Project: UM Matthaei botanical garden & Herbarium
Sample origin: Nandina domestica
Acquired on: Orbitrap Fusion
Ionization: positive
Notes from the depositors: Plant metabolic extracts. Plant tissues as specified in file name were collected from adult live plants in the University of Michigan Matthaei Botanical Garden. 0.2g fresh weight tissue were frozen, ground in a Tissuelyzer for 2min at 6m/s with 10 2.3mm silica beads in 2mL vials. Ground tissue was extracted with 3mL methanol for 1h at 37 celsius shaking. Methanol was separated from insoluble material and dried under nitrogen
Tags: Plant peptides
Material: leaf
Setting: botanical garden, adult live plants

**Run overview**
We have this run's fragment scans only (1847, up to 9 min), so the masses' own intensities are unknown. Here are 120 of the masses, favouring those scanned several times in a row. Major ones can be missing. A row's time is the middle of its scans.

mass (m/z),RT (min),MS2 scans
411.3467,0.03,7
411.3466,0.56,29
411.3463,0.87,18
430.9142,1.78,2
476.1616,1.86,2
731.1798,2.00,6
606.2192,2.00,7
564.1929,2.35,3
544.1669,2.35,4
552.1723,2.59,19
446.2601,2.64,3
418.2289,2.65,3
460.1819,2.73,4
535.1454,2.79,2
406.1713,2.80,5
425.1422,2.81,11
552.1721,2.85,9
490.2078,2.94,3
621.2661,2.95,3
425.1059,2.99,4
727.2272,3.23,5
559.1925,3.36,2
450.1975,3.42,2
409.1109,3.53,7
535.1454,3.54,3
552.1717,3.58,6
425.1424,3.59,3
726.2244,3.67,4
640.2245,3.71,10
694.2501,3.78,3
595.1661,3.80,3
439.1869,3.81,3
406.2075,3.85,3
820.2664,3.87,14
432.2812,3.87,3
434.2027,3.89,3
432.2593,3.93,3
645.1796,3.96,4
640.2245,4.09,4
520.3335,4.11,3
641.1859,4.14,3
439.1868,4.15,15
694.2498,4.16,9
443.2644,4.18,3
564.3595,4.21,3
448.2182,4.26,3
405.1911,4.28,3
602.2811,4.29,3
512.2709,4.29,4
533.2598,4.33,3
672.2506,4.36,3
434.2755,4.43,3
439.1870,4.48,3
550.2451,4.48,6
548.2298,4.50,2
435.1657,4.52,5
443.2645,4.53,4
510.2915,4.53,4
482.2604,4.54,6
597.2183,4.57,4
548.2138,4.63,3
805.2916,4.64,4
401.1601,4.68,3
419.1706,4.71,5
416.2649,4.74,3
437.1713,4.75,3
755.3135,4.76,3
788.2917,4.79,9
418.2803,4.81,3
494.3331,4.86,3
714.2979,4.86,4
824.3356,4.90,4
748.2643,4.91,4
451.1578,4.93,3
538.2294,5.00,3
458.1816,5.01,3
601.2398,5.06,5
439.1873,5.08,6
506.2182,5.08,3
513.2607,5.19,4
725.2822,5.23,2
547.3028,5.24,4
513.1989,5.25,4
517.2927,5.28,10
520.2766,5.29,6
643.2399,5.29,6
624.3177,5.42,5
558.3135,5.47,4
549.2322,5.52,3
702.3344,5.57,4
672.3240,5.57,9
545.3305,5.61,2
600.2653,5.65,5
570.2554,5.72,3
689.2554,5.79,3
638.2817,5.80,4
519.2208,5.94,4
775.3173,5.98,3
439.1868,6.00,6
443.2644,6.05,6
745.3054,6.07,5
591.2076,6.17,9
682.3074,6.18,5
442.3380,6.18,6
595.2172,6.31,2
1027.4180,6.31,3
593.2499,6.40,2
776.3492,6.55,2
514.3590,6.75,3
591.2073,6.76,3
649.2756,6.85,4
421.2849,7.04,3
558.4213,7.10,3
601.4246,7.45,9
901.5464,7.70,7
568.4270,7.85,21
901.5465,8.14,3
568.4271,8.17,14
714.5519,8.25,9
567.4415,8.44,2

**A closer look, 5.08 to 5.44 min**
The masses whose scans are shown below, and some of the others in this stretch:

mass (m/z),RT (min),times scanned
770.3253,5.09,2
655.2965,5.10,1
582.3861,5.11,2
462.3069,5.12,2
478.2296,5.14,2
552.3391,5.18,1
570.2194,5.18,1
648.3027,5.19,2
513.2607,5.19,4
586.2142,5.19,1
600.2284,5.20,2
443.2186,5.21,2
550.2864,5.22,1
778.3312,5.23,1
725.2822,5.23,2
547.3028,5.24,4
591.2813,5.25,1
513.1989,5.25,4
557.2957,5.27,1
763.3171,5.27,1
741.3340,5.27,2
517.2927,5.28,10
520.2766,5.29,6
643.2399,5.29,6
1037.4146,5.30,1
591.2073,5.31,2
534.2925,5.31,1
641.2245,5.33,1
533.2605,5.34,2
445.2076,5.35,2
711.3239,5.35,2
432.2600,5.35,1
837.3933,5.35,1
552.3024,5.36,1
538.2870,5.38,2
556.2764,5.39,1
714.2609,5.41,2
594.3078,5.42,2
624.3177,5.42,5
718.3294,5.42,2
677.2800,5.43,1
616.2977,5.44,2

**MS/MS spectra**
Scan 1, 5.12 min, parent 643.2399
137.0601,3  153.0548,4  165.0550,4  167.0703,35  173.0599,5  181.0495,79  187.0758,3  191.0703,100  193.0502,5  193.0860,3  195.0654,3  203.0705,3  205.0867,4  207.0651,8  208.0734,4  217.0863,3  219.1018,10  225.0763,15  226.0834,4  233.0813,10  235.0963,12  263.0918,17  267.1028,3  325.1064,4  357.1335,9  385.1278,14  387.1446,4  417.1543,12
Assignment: HDPP-syringaresinol, C33H38O13, [M+H]+, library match (level 2). SMILES c1c(C(=O)C(CO)Oc2c(OC)cc(C3OCC4C(c5cc(OC)c(O)c(OC)c5)OCC34)cc2OC)cc(OC)c(O)c1OC.
Assigned peaks:
- 153.0548 = C8H9O3+ (piece *c1cc(OC)c(O)c(OC)c1)
- 165.0550 = C9H9O3+
- 167.0703 = C9H11O3+
- 173.0599 = C11H9O2+
- 181.0495 = C9H9O4+ (piece *C(=O)c1cc(OC)c(O)c(OC)c1)
- 187.0758 = C12H11O2+
- 191.0703 = C11H11O3+
- 193.0502 = C10H9O4+
- 193.0860 = C11H13O3+
- 195.0654 = C10H11O4+
- 205.0867 = C12H13O3+
- 207.0651 = C11H11O4+
- 217.0863 = C13H13O3+
- 219.1018 = C13H15O3+
- 225.0763 = C11H13O5+ (piece *C(CO)C(=O)c1cc(OC)c(O)c(OC)c1)
- 233.0813 = C13H13O4+
- 235.0963 = C13H15O4+
- 263.0918 = C14H15O5+
- 267.1028 = C17H15O3+
- 325.1064 = C19H17O5+
- 357.1335 = C20H21O6+
- 385.1278 = C21H21O7+
- 417.1543 = C22H25O8+

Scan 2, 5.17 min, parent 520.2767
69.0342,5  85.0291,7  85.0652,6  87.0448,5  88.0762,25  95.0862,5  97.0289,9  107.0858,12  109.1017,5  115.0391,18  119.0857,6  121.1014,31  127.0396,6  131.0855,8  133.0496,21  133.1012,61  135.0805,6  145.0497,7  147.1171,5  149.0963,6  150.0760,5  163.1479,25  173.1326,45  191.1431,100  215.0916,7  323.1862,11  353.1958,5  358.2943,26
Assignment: The ion is C24H42NO11+. Estimated probability 0.99.
Assigned peaks:
- 69.0342 = C4H5O+
- 85.0291 = C4H5O2+
- 85.0652 = C5H9O+
- 87.0448 = C4H7O2+
- 95.0862 = C7H11+
- 97.0289 = C5H5O2+
- 107.0858 = C8H11+
- 109.1017 = C8H13+
- 115.0391 = C5H7O3+
- 119.0857 = C9H11+
- 121.1014 = C9H13+
- 127.0396 = C6H7O3+
- 131.0855 = C10H11+
- 133.0496 = C5H9O4+
- 133.1012 = C10H13+
- 135.0805 = C9H11O+
- 145.0497 = C6H9O4+
- 147.1171 = C11H15+
- 149.0963 = C10H13O+
- 150.0760 = C5H12NO4+
- 163.1479 = C12H19+
- 173.1326 = C13H17+
- 191.1431 = C13H19O+
- 215.0916 = C10H15O5+
- 323.1862 = C18H27O5+
- 353.1958 = C19H29O6+
- 358.2943 = C20H40NO4+

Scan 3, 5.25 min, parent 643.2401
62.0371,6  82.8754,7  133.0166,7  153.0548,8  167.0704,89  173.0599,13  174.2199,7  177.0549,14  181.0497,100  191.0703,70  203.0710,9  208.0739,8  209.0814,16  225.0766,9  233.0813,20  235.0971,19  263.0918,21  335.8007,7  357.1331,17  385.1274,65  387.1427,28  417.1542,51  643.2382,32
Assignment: The ion is C33H39O13+. Estimated probability 1.00. Class: Furanoid lignans.
Assigned peaks:
- 153.0548 = C8H9O3+
- 167.0704 = C9H11O3+
- 173.0599 = C11H9O2+
- 177.0549 = C10H9O3+
- 181.0497 = C9H9O4+
- 191.0703 = C11H11O3+
- 203.0710 = C12H11O3+
- 209.0814 = C11H13O4+
- 225.0766 = C11H13O5+
- 233.0813 = C13H13O4+
- 235.0971 = C13H15O4+
- 263.0918 = C14H15O5+
- 357.1331 = C20H21O6+
- 385.1274 = C21H21O7+
- 387.1427 = C21H23O7+
- 417.1542 = C22H25O8+
- 643.2382 = C33H39O13+ precursor

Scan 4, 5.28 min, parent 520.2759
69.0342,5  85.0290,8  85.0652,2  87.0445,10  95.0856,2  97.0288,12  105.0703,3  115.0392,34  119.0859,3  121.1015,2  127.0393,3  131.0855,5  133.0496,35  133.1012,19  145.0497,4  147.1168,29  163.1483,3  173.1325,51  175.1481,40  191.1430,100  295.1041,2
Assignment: Ion C24H42NO11+, likely [M+NH4]+ of C24H38O11; structure open. Estimated probability 0.96. Class: Fatty Acyls.
Assigned peaks:
- 69.0342 = C4H5O+
- 85.0290 = C4H5O2+
- 87.0445 = C4H7O2+
- 97.0288 = C5H5O2+
- 115.0392 = C5H7O3+
- 131.0855 = C10H11+
- 133.0496 = C5H9O4+
- 133.1012 = C10H13+
- 147.1168 = C11H15+
- 173.1325 = C13H17+
- 175.1481 = C13H19+
- 191.1430 = C13H19O+

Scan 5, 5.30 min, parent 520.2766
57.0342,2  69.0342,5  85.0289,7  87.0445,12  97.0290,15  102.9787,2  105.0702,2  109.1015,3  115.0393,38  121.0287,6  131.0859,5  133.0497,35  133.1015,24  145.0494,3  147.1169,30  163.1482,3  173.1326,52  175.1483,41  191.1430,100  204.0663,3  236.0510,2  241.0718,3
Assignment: Ion C24H42NO11+, likely [M+NH4]+ of C24H38O11; structure open. Estimated probability 0.95.
Assigned peaks:
- 69.0342 = C4H5O+
- 85.0289 = C4H5O2+
- 87.0445 = C4H7O2+
- 97.0290 = C5H5O2+
- 115.0393 = C5H7O3+
- 121.0287 = C7H5O2+
- 131.0859 = C10H11+
- 133.0497 = C5H9O4+
- 133.1015 = C10H13+
- 147.1169 = C11H15+
- 173.1326 = C13H17+
- 175.1483 = C13H19+
- 191.1430 = C13H19O+

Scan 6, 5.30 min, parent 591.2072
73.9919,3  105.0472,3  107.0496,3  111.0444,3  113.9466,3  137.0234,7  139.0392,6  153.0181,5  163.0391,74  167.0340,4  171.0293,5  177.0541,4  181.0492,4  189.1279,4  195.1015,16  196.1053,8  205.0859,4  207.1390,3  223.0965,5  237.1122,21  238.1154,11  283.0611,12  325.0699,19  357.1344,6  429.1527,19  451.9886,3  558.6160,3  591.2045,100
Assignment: Best ion formula, uncertain: C29H35O13+. Estimated probability 0.51.
Assigned peaks:
- 107.0496 = C7H7O+
- 137.0234 = C7H5O3+
- 139.0392 = C7H7O3+
- 153.0181 = C7H5O4+
- 163.0391 = C9H7O3+
- 167.0340 = C8H7O4+
- 171.0293 = C7H7O5+
- 177.0541 = C10H9O3+
- 181.0492 = C9H9O4+
- 189.1279 = C13H17O+
- 195.1015 = C11H15O3+
- 205.0859 = C12H13O3+
- 207.1390 = C13H19O2+
- 223.0965 = C12H15O4+
- 237.1122 = C13H17O4+
- 283.0611 = C16H11O5+
- 325.0699 = C18H13O6+
- 357.1344 = C20H21O6+
- 429.1527 = C23H25O8+
- 591.2045 = C29H35O13+ precursor

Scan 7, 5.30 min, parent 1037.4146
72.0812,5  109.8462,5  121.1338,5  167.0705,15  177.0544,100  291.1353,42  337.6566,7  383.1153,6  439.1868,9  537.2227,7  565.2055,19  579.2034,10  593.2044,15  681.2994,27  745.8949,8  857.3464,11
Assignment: Best ion formula, uncertain: C46H69O26+. This ion alone may not settle the call. Estimated probability 0.51.
Assigned peaks:
- 167.0705 = C9H11O3+
- 177.0544 = C10H9O3+
- 681.2994 = C30H49O17+
- 857.3464 = C40H57O20+

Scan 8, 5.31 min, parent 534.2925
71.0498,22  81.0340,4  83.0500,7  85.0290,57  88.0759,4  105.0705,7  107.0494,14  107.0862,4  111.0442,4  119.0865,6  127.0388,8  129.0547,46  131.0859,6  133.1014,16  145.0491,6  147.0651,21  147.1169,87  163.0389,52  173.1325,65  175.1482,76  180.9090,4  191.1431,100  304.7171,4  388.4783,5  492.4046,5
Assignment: Ion C25H44NO11+, likely [M+NH4]+ of C25H40O11; structure open. Estimated probability 0.96.
Assigned peaks:
- 71.0498 = C4H7O+
- 81.0340 = C5H5O+
- 83.0500 = C5H7O+
- 85.0290 = C4H5O2+
- 105.0705 = C8H9+
- 107.0494 = C7H7O+
- 107.0862 = C8H11+
- 111.0442 = C6H7O2+
- 119.0865 = C9H11+
- 127.0388 = C6H7O3+
- 129.0547 = C6H9O3+
- 131.0859 = C10H11+
- 133.1014 = C10H13+
- 145.0491 = C6H9O4+
- 147.0651 = C6H11O4+
- 147.1169 = C11H15+
- 163.0389 = C9H7O3+
- 173.1325 = C13H17+
- 175.1482 = C13H19+
- 191.1431 = C13H19O+

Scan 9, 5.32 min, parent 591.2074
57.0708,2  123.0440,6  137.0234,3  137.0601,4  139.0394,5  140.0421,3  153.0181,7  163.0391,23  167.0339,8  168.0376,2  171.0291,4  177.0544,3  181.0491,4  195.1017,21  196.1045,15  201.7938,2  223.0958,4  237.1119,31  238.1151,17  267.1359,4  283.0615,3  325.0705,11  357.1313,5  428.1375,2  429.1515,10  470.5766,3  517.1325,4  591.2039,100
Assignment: Low-mass fragments fit 139.0394 C7H7O3+, 57.0708 C4H9+. Formula: undetermined. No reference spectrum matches.

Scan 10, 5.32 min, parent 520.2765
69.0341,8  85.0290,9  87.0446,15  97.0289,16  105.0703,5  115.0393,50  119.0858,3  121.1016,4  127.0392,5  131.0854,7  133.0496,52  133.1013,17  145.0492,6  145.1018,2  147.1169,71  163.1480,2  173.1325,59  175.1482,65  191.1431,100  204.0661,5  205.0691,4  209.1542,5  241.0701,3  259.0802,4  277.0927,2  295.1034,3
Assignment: Ion C24H42NO11+, likely [M+NH4]+ of C24H38O11; structure open. Estimated probability 0.95. Class: Fatty Acyls.
Assigned peaks:
- 69.0341 = C4H5O+
- 85.0290 = C4H5O2+
- 87.0446 = C4H7O2+
- 97.0289 = C5H5O2+
- 105.0703 = C8H9+
- 115.0393 = C5H7O3+
- 127.0392 = C6H7O3+
- 131.0854 = C10H11+
- 133.0496 = C5H9O4+
- 133.1013 = C10H13+
- 145.0492 = C6H9O4+
- 147.1169 = C11H15+
- 173.1325 = C13H17+
- 175.1482 = C13H19+
- 191.1431 = C13H19O+
- 204.0661 = C11H10NO3+
- 209.1542 = C13H21O2+

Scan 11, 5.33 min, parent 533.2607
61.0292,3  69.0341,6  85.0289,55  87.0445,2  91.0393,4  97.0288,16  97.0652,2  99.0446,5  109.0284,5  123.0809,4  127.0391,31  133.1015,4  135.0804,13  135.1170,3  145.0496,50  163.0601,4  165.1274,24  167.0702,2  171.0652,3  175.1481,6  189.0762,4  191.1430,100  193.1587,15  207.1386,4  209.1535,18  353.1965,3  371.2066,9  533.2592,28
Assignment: The ion is C25H41O12+. Estimated probability 0.98.
Assigned peaks:
- 69.0341 = C4H5O+
- 85.0289 = C4H5O2+
- 91.0393 = C3H7O3+
- 97.0288 = C5H5O2+
- 99.0446 = C5H7O2+
- 109.0284 = C6H5O2+
- 123.0809 = C8H11O+
- 127.0391 = C6H7O3+
- 135.0804 = C9H11O+
- 145.0496 = C6H9O4+
- 163.0601 = C6H11O5+
- 165.1274 = C11H17O+
- 175.1481 = C13H19+
- 191.1430 = C13H19O+
- 193.1587 = C13H21O+
- 209.1535 = C13H21O2+
- 371.2066 = C19H31O7+
- 533.2592 = C25H41O12+ precursor

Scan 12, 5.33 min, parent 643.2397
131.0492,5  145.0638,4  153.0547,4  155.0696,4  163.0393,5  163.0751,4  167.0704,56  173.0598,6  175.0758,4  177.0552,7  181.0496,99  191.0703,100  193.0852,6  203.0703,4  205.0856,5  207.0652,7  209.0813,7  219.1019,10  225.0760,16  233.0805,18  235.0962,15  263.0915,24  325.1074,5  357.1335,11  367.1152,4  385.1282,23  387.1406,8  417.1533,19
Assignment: Neutral formula C33H38O13 ([M+H]+); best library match HDPP-syringaresinol, SMILES COc1cc(C(=O)C(CO)Oc2c(OC)cc(C3OCC4C(c5cc(OC)c(O)c(OC)c5)OCC34)cc2OC)cc(OC)c1O.
Assigned peaks:
- 131.0492 = C9H7O+
- 153.0547 = C8H9O3+ (piece *c1cc(OC)c(O)c(OC)c1)
- 155.0696 = C8H11O3+ (piece *c1cc(OC)c(O)c(OC)c1)
- 163.0751 = C10H11O2+
- 167.0704 = C9H11O3+
- 173.0598 = C11H9O2+
- 175.0758 = C11H11O2+
- 181.0496 = C9H9O4+ (piece *C(=O)c1cc(OC)c(O)c(OC)c1)
- 191.0703 = C11H11O3+
- 193.0852 = C11H13O3+
- 203.0703 = C12H11O3+
- 205.0856 = C12H13O3+
- 207.0652 = C11H11O4+
- 209.0813 = C11H13O4+
- 219.1019 = C13H15O3+
- 225.0760 = C11H13O5+ (piece *C(CO)C(=O)c1cc(OC)c(O)c(OC)c1)
- 233.0805 = C13H13O4+
- 235.0962 = C13H15O4+
- 263.0915 = C14H15O5+
- 325.1074 = C19H17O5+
- 357.1335 = C20H21O6+
- 385.1282 = C21H21O7+
- 417.1533 = C22H25O8+

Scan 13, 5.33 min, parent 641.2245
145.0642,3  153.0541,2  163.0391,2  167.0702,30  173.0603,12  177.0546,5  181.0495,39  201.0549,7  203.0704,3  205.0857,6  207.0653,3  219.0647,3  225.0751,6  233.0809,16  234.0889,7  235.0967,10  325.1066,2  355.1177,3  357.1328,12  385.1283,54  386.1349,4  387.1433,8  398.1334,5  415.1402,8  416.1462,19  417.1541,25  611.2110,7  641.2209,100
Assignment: Best ion formula, uncertain: C33H37O13+. Estimated probability 0.53.
Assigned peaks:
- 145.0642 = C10H9O+
- 167.0702 = C9H11O3+
- 173.0603 = C11H9O2+
- 177.0546 = C10H9O3+
- 181.0495 = C9H9O4+
- 201.0549 = C12H9O3+
- 203.0704 = C12H11O3+
- 205.0857 = C12H13O3+
- 207.0653 = C11H11O4+
- 219.0647 = C12H11O4+
- 225.0751 = C11H13O5+
- 233.0809 = C13H13O4+
- 234.0889 = C13H14O4+•
- 235.0967 = C13H15O4+
- 355.1177 = C20H19O6+
- 357.1328 = C20H21O6+
- 385.1283 = C21H21O7+
- 387.1433 = C21H23O7+
- 415.1402 = C22H23O8+
- 416.1462 = C22H24O8+•
- 417.1541 = C22H25O8+
- 611.2110 = C32H35O12+ (loss of CH2O)
- 641.2209 = C33H37O13+ precursor

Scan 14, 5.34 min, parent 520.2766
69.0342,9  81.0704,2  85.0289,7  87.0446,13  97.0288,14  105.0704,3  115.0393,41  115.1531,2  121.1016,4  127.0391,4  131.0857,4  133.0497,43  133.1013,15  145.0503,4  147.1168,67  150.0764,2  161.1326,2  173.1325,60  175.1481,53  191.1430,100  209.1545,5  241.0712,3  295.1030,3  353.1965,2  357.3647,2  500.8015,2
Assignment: Ion C24H42NO11+, likely [M+NH4]+ of C24H38O11; structure open. Estimated probability 0.95. Class: Fatty Acyls.
Assigned peaks:
- 69.0342 = C4H5O+
- 85.0289 = C4H5O2+
- 87.0446 = C4H7O2+
- 97.0288 = C5H5O2+
- 115.0393 = C5H7O3+
- 131.0857 = C10H11+
- 133.0497 = C5H9O4+
- 133.1013 = C10H13+
- 145.0503 = C6H9O4+
- 147.1168 = C11H15+
- 173.1325 = C13H17+
- 175.1481 = C13H19+
- 191.1430 = C13H19O+
- 209.1545 = C13H21O2+

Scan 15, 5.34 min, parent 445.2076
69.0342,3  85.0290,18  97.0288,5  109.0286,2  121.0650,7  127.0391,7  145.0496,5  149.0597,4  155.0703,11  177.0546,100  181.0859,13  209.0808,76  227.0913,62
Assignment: Ion C21H33O10+, likely [M+H]+ of C21H32O10; structure open. Estimated probability 0.90.
Assigned peaks:
- 85.0290 = C4H5O2+
- 97.0288 = C5H5O2+
- 121.0650 = C8H9O+
- 127.0391 = C6H7O3+
- 145.0496 = C6H9O4+
- 155.0703 = C8H11O3+
- 177.0546 = C10H9O3+
- 181.0859 = C10H13O3+
- 209.0808 = C11H13O4+
- 227.0913 = C11H15O5+

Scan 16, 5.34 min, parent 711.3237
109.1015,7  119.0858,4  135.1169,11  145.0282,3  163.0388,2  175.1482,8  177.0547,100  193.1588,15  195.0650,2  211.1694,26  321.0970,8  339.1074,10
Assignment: The ion is C35H51O15+. Estimated probability 0.97.
Assigned peaks:
- 109.1015 = C8H13+
- 119.0858 = C9H11+
- 135.1169 = C10H15+
- 175.1482 = C13H19+
- 177.0547 = C10H9O3+
- 193.1588 = C13H21O+
- 211.1694 = C13H23O2+
- 321.0970 = C16H17O7+
- 339.1074 = C16H19O8+

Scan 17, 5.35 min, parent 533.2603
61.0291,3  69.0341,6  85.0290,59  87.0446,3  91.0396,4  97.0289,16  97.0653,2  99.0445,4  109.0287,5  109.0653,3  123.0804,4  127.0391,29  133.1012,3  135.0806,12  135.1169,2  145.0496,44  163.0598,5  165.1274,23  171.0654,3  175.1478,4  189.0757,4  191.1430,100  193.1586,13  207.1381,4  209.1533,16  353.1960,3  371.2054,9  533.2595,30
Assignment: The ion is C25H41O12+. Estimated probability 0.98.
Assigned peaks:
- 69.0341 = C4H5O+
- 85.0290 = C4H5O2+
- 97.0289 = C5H5O2+
- 109.0287 = C6H5O2+
- 123.0804 = C8H11O+
- 127.0391 = C6H7O3+
- 135.0806 = C9H11O+
- 145.0496 = C6H9O4+
- 163.0598 = C6H11O5+
- 165.1274 = C11H17O+
- 175.1478 = C13H19+
- 189.0757 = C8H13O5+
- 191.1430 = C13H19O+
- 193.1586 = C13H21O+
- 209.1533 = C13H21O2+
- 371.2054 = C19H31O7+
- 533.2595 = C25H41O12+ precursor

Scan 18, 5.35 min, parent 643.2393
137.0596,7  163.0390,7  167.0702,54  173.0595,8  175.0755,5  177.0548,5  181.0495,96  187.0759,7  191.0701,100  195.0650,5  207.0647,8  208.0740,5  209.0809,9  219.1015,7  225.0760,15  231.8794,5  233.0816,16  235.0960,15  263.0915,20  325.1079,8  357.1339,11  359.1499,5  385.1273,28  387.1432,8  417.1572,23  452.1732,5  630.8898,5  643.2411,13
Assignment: Formula C33H38O13, ion [M+H]+. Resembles HDPP-syringaresinol (COc1cc(C(=O)C(CO)Oc2c(OC)cc(C3OCC4C(c5cc(OC)c(O)c(OC)c5)OCC34)cc2OC)cc(OC)c1O) but not peak for peak; possibly an isomer.
Assigned peaks:
- 167.0702 = C9H11O3+
- 173.0595 = C11H9O2+
- 175.0755 = C11H11O2+
- 181.0495 = C9H9O4+
- 187.0759 = C12H11O2+
- 191.0701 = C11H11O3+
- 195.0650 = C10H11O4+
- 207.0647 = C11H11O4+
- 209.0809 = C11H13O4+
- 219.1015 = C13H15O3+
- 225.0760 = C11H13O5+
- 233.0816 = C13H13O4+
- 235.0960 = C13H15O4+
- 263.0915 = C14H15O5+
- 325.1079 = C19H17O5+
- 357.1339 = C20H21O6+
- 359.1499 = C20H23O6+
- 385.1273 = C21H21O7+
- 643.2411 = C33H39O13+ precursor

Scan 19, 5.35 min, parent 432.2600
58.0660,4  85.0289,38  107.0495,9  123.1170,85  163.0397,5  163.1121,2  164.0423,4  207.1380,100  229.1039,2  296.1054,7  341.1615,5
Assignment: Low-mass fragments fit 123.1170 C9H15+, 107.0495 C7H7O+, 85.0289 C4H5O2+. Formula: undetermined. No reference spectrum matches.

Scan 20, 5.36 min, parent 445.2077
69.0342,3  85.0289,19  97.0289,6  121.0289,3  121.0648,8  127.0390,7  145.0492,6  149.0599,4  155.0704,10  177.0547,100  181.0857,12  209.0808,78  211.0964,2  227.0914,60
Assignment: Ion C21H33O10+, likely [M+H]+ of C21H32O10; structure open. Estimated probability 0.90.
Assigned peaks:
- 85.0289 = C4H5O2+
- 97.0289 = C5H5O2+
- 121.0648 = C8H9O+
- 127.0390 = C6H7O3+
- 145.0492 = C6H9O4+
- 155.0704 = C8H11O3+
- 177.0547 = C10H9O3+
- 181.0857 = C10H13O3+
- 209.0808 = C11H13O4+
- 227.0914 = C11H15O5+

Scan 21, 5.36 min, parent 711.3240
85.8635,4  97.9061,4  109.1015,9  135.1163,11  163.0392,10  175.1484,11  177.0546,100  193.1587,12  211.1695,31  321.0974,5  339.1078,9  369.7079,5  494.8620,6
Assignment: Ion C35H51O15+, likely [M+H]+ of C35H50O15; structure open. Estimated probability 0.71.
Assigned peaks:
- 109.1015 = C8H13+
- 135.1163 = C10H15+
- 163.0392 = C9H7O3+
- 175.1484 = C13H19+
- 177.0546 = C10H9O3+
- 193.1587 = C13H21O+
- 211.1695 = C13H23O2+
- 321.0974 = C16H17O7+
- 339.1078 = C16H19O8+

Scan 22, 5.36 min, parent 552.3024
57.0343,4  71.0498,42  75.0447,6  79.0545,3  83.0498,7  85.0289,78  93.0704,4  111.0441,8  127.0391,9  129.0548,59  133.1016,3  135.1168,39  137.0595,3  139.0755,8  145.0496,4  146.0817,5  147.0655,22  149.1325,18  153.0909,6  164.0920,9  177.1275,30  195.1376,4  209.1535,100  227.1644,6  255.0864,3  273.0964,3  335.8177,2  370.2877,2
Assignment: Ion C25H46NO12+, likely [M+NH4]+ of C25H42O12; structure open. Estimated probability 0.91.
Assigned peaks:
- 57.0343 = C3H5O+
- 71.0498 = C4H7O+
- 75.0447 = C3H7O2+
- 83.0498 = C5H7O+
- 85.0289 = C4H5O2+
- 111.0441 = C6H7O2+
- 127.0391 = C6H7O3+
- 129.0548 = C6H9O3+
- 135.1168 = C10H15+
- 139.0755 = C8H11O2+
- 145.0496 = C6H9O4+
- 147.0655 = C6H11O4+
- 149.1325 = C11H17+
- 153.0909 = C9H13O2+
- 164.0920 = C6H14NO4+
- 177.1275 = C12H17O+
- 209.1535 = C13H21O2+
- 227.1644 = C13H23O3+

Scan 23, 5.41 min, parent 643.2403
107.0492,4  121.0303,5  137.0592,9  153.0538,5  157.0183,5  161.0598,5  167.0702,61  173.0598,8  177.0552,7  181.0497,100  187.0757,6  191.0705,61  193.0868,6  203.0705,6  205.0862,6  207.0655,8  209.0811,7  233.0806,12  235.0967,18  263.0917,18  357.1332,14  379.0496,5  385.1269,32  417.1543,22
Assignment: Level 3: C33H38O13 | [M+H]+ | HDPP-syringaresinol or isomer | COc1cc(C(=O)C(CO)Oc2c(OC)cc(C3OCC4C(c5cc(OC)c(O)c(OC)c5)OCC34)cc2OC)cc(OC)c1O.
Assigned peaks:
- 107.0492 = C7H7O+
- 137.0592 = C8H9O2+
- 161.0598 = C10H9O2+
- 167.0702 = C9H11O3+
- 173.0598 = C11H9O2+
- 181.0497 = C9H9O4+
- 187.0757 = C12H11O2+
- 191.0705 = C11H11O3+
- 193.0868 = C11H13O3+
- 203.0705 = C12H11O3+
- 205.0862 = C12H13O3+
- 207.0655 = C11H11O4+
- 209.0811 = C11H13O4+
- 233.0806 = C13H13O4+
- 235.0967 = C13H15O4+
- 263.0917 = C14H15O5+
- 357.1332 = C20H21O6+
- 385.1269 = C21H21O7+
- 417.1543 = C22H25O8+

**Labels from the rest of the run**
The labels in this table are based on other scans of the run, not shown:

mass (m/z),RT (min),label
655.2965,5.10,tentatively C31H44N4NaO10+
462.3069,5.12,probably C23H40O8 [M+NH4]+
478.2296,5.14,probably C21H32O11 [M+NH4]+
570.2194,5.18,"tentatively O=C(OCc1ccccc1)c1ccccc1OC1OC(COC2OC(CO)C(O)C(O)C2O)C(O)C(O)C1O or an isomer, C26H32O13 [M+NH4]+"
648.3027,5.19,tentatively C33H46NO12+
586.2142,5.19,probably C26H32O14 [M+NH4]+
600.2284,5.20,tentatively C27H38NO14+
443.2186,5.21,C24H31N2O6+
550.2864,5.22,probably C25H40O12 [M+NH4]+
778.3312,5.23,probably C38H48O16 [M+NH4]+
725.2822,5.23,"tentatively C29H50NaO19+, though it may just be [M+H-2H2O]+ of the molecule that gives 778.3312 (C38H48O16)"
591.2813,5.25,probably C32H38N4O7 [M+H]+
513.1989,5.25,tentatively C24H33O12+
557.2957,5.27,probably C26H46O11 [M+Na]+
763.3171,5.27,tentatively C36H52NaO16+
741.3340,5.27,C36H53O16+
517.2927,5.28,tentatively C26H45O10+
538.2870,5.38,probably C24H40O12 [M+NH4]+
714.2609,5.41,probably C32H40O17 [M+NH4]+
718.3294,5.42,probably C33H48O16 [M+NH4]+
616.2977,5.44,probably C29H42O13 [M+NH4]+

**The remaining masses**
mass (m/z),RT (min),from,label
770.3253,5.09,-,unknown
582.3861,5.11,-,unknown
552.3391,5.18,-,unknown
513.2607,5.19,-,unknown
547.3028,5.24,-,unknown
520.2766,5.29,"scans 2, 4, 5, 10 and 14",probably C24H38O11 [M+NH4]+
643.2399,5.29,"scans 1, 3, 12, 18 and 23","putatively HDPP-syringaresinol, C33H38O13 [M+H]+"
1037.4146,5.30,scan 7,tentatively C46H69O26+
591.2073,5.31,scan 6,tentatively C29H35O13+
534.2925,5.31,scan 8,probably C25H40O11 [M+NH4]+
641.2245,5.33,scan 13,tentatively C33H37O13+
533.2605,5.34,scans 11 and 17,C25H41O12+
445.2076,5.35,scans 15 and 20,probably C21H32O10 [M+H]+
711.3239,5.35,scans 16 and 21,probably C35H50O15 [M+H]+
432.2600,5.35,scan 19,unknown
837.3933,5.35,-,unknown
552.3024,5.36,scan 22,probably C25H42O12 [M+NH4]+
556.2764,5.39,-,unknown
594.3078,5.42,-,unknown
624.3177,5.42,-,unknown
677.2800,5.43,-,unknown